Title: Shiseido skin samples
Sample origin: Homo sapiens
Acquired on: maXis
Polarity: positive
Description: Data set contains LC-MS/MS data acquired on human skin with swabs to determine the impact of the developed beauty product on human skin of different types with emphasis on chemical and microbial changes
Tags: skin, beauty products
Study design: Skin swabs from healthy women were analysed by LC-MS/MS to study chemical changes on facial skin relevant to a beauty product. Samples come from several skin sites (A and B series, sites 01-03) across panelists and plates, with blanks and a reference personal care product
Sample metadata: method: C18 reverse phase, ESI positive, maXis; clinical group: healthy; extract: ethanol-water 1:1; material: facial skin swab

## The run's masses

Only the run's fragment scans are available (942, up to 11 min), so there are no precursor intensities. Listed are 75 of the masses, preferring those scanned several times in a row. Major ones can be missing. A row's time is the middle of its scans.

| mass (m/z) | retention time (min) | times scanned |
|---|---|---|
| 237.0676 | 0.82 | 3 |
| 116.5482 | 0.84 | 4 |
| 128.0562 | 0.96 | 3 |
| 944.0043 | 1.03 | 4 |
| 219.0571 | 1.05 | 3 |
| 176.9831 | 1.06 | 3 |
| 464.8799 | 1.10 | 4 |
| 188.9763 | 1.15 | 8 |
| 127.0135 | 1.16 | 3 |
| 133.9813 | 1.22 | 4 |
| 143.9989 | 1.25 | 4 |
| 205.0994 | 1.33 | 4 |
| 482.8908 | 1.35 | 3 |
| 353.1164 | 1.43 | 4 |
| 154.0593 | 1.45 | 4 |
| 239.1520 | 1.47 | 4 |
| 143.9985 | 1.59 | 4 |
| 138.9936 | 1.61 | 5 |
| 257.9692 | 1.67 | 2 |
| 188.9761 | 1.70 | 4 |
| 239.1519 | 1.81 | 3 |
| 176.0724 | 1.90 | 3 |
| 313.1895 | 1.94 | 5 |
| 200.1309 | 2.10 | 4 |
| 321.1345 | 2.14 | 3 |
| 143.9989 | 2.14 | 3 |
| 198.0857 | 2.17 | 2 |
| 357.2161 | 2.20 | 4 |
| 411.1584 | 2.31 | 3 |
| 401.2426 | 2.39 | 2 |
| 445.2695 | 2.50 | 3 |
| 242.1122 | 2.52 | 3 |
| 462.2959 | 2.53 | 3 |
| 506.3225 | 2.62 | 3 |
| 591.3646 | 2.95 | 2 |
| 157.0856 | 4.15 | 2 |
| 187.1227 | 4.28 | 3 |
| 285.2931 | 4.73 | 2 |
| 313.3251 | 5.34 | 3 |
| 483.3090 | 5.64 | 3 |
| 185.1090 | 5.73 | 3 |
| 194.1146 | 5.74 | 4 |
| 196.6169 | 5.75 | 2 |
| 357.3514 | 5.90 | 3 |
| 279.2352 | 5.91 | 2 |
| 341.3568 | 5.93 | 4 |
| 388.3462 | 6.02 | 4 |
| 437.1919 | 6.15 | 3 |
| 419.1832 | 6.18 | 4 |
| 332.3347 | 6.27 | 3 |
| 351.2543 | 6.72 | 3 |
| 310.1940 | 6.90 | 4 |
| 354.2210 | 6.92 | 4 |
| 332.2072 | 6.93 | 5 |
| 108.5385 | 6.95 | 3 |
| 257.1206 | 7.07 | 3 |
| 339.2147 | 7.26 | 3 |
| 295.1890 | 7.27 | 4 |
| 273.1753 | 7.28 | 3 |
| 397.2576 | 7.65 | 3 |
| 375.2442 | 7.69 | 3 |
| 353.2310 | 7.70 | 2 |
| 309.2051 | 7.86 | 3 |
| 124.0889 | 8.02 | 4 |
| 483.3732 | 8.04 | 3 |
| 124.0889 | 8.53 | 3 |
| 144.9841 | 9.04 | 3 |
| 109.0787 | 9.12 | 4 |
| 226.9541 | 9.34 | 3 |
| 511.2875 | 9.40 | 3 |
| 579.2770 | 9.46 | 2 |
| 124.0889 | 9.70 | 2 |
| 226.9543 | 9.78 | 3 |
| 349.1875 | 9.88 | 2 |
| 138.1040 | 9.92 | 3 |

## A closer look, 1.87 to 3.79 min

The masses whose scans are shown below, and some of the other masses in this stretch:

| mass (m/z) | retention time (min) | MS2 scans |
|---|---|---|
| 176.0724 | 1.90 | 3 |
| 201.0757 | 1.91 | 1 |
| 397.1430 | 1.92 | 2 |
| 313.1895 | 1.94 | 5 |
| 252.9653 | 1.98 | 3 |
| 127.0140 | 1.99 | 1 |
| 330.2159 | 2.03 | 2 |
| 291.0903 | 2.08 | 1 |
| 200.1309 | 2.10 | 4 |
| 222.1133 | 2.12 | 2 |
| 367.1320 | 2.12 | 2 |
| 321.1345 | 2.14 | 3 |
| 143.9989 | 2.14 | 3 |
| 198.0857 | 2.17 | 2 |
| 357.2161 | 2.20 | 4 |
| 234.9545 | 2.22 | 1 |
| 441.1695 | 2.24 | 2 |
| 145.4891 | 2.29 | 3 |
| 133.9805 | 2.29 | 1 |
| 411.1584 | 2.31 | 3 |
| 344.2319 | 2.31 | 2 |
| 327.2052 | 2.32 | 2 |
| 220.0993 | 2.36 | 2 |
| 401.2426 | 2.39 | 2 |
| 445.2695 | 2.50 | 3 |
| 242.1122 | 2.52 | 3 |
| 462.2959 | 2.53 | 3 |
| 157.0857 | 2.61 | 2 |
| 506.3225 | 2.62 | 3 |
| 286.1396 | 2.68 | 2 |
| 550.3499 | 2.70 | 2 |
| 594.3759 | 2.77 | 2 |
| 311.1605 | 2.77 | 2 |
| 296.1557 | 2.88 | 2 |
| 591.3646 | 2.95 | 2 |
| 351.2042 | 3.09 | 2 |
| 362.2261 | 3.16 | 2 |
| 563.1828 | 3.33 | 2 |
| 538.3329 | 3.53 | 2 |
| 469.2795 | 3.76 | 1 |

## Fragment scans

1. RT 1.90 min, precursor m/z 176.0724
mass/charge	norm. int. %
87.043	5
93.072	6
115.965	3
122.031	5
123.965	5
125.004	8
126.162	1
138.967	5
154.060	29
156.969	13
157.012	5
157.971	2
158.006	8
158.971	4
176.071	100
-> Small ions: 93.072 C7H9+, 87.043 C4H7O2+. No formula scored well. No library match.

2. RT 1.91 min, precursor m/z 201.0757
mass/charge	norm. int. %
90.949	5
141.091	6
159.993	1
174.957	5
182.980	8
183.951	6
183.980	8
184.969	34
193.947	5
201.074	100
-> Likely inorganic or metal-containing ion. This scan alone may not settle the call. Estimated probability 0.70.

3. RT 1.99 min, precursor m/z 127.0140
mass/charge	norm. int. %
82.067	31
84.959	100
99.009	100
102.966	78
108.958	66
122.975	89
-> Likely inorganic or metal-containing ion. This scan alone may not settle the call. Estimated probability 0.55.

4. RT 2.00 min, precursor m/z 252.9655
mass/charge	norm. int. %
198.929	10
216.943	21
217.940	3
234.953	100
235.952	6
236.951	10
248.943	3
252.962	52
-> Likely inorganic or metal-containing ion. Estimated probability 0.80.

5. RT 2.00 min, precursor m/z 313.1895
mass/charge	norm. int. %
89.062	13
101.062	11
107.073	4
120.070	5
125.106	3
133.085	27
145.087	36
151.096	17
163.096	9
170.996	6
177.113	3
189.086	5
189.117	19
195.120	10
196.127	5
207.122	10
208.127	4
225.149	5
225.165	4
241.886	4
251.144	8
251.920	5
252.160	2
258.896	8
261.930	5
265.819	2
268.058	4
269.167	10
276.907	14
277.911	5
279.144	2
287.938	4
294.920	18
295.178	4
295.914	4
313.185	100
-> Best ion formula, uncertain: C13H29O8+. This scan alone may not settle the call.

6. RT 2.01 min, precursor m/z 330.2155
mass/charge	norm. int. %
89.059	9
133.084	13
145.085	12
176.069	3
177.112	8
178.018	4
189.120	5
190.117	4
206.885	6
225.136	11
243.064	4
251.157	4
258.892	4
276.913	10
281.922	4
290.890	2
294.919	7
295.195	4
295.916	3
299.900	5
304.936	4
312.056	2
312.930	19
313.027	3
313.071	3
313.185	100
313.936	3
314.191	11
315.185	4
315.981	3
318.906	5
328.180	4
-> Small ions: 89.059 C4H9O2+. No formula scored well. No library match.

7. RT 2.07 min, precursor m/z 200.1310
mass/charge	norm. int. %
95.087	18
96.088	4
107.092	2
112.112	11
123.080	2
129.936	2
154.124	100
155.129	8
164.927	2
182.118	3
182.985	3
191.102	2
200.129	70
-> Likely formula C10H17NO3 ([M+H]+, ion C10H18NO3+). Estimated probability 0.84.
Ranked candidates for C10H17NO3 [M+H]+: 1-acetamido-4-methylcyclohexane-1-carboxylic acid, CC(=O)NC1(C(=O)O)CCC(C)CC1: 0.15; not listed: 0.85
Annotated peaks: 95.087 C7H11+; 112.112 C7H14N+; 154.124 C9H16NO+; 200.129 C10H18NO3+ (precursor)

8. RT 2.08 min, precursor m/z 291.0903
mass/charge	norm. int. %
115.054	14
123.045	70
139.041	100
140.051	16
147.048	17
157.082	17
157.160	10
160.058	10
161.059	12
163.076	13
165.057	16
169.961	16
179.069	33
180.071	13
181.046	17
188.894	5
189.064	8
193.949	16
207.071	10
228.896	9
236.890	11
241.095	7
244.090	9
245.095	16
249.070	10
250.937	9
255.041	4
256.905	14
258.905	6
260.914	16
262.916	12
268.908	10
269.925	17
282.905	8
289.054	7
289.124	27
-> Ion formula C15H15O6+; adduct and structure open. This scan alone may not settle the call.

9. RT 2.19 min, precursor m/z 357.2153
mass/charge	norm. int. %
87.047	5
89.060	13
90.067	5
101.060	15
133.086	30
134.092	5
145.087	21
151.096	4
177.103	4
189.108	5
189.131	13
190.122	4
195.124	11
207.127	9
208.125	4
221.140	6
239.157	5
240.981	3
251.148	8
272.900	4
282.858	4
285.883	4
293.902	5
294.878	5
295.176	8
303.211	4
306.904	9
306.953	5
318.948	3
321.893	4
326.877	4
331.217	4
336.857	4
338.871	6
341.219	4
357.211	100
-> Best ion formula, uncertain: C15H33O9+. This scan alone may not settle the call.

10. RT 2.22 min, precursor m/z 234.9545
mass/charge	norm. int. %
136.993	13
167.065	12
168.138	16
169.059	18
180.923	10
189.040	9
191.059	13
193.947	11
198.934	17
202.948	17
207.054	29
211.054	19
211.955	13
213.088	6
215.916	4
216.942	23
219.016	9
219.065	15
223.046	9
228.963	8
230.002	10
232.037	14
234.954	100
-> Mass differences fit 2 H2O to 198.934, 3 H2O to 180.923. No formula scored well. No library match.

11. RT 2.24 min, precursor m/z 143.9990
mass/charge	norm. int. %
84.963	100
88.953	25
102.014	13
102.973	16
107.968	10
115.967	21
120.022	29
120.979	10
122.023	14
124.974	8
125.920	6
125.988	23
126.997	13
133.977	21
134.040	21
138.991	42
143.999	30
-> Best ion formula, uncertain: C3H8Cl2NO+. This scan alone may not settle the call.

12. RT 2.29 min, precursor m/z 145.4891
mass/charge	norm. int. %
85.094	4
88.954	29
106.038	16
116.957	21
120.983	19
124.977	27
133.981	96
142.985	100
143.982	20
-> Likely inorganic or metal-containing ion. Estimated probability 0.80.

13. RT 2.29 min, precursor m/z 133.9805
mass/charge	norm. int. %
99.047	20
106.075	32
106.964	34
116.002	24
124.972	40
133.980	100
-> Likely inorganic or metal-containing ion. This scan alone may not settle the call. Estimated probability 0.74.

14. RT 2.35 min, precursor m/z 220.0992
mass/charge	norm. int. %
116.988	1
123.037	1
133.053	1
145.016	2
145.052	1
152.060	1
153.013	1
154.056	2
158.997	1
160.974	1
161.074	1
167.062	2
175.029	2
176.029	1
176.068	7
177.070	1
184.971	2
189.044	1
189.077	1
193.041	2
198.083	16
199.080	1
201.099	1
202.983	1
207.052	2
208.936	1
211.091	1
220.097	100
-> Best ion formula, uncertain: C12H14NO3+. This scan alone may not settle the call.

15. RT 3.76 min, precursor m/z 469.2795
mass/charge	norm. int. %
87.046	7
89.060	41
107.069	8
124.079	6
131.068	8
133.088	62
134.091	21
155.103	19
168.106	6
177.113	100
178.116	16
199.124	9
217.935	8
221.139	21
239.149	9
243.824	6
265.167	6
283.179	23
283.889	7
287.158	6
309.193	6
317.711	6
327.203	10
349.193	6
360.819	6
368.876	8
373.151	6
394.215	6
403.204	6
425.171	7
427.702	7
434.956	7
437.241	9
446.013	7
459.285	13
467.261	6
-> Small ions: 107.069 C4H11O3+, 89.060 C4H9O2+, 87.046 C4H7O2+. No formula scored well. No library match.

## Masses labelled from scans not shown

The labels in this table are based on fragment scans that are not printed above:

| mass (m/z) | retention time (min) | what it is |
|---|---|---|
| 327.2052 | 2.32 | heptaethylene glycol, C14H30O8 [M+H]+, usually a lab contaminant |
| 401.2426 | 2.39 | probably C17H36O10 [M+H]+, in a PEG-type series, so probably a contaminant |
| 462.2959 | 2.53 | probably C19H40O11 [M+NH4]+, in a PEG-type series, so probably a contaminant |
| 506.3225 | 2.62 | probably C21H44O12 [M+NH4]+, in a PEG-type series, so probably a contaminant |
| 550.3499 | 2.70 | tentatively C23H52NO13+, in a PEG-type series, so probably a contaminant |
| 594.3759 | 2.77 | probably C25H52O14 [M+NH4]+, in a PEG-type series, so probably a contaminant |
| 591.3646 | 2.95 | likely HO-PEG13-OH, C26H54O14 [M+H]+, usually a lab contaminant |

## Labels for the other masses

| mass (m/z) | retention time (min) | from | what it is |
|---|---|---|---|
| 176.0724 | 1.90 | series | likely an ethoxylated polymer, one of a series with steps of C2H4O |
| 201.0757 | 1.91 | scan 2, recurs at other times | probably an inorganic or metal-containing ion (perhaps background, or a peak's tail) |
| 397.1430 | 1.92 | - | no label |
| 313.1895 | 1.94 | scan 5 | tentatively C13H29O8+, in a PEG-type series, so probably a contaminant |
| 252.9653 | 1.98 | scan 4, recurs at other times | probably an inorganic or metal-containing ion (perhaps background, or a peak's tail) |
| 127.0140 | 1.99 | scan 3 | probably an inorganic or metal-containing ion |
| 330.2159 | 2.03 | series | likely an ethoxylated polymer, one of a series with steps of C2H4O |
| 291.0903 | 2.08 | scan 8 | probably C15H15O6+ |
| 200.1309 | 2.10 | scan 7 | probably C10H17NO3 [M+H]+ |
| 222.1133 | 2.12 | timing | probably [M+Na]+ of the molecule that gives 200.1309 (C10H17NO3) |
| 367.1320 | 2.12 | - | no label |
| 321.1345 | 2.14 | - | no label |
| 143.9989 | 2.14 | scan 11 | tentatively C3H8Cl2NO+ |
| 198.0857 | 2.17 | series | likely an ethoxylated polymer, one of a series with steps of C2H4O |
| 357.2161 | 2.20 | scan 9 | tentatively C15H33O9+, in a PEG-type series, so probably a contaminant |
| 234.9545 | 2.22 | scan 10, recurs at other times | no label (perhaps background, or a peak's tail) |
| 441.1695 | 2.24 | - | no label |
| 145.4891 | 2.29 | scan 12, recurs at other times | probably an inorganic or metal-containing ion (perhaps background, or a peak's tail) |
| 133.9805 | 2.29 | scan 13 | probably an inorganic or metal-containing ion |
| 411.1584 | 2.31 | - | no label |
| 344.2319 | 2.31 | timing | probably [M+NH4]+ of the molecule that gives 327.2052 (heptaethylene glycol), usually a lab contaminant |
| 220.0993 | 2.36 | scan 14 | tentatively C12H14NO3+, in a PEG-type series, so probably a contaminant |
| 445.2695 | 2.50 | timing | probably [M+H]+ of the molecule that gives 462.2959 (C19H40O11), in a PEG-type series, so probably a contaminant |
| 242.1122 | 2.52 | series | likely an ethoxylated polymer, one of a series with steps of C2H4O |
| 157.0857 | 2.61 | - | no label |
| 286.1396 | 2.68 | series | likely an ethoxylated polymer, one of a series with steps of C2H4O |
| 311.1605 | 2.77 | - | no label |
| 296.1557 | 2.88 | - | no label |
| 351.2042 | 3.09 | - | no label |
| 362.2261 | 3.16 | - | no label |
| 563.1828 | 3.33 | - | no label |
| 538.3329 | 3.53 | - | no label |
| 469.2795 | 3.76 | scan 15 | no label |

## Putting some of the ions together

- At 2.10 min, 2 masses probably come from one molecule, C10H17NO3: 200.1309 [M+H]+ and 222.1133 [M+Na]+.
- At 2.32 min, 2 masses probably come from one molecule, heptaethylene glycol (C14H30O8), usually a lab contaminant: 327.2052 [M+H]+ and 344.2319 [M+NH4]+.
- At 2.53 min, 2 masses probably come from one molecule, C19H40O11, in a PEG-type series, so probably a contaminant: 462.2959 [M+NH4]+ and 445.2695 [M+H]+.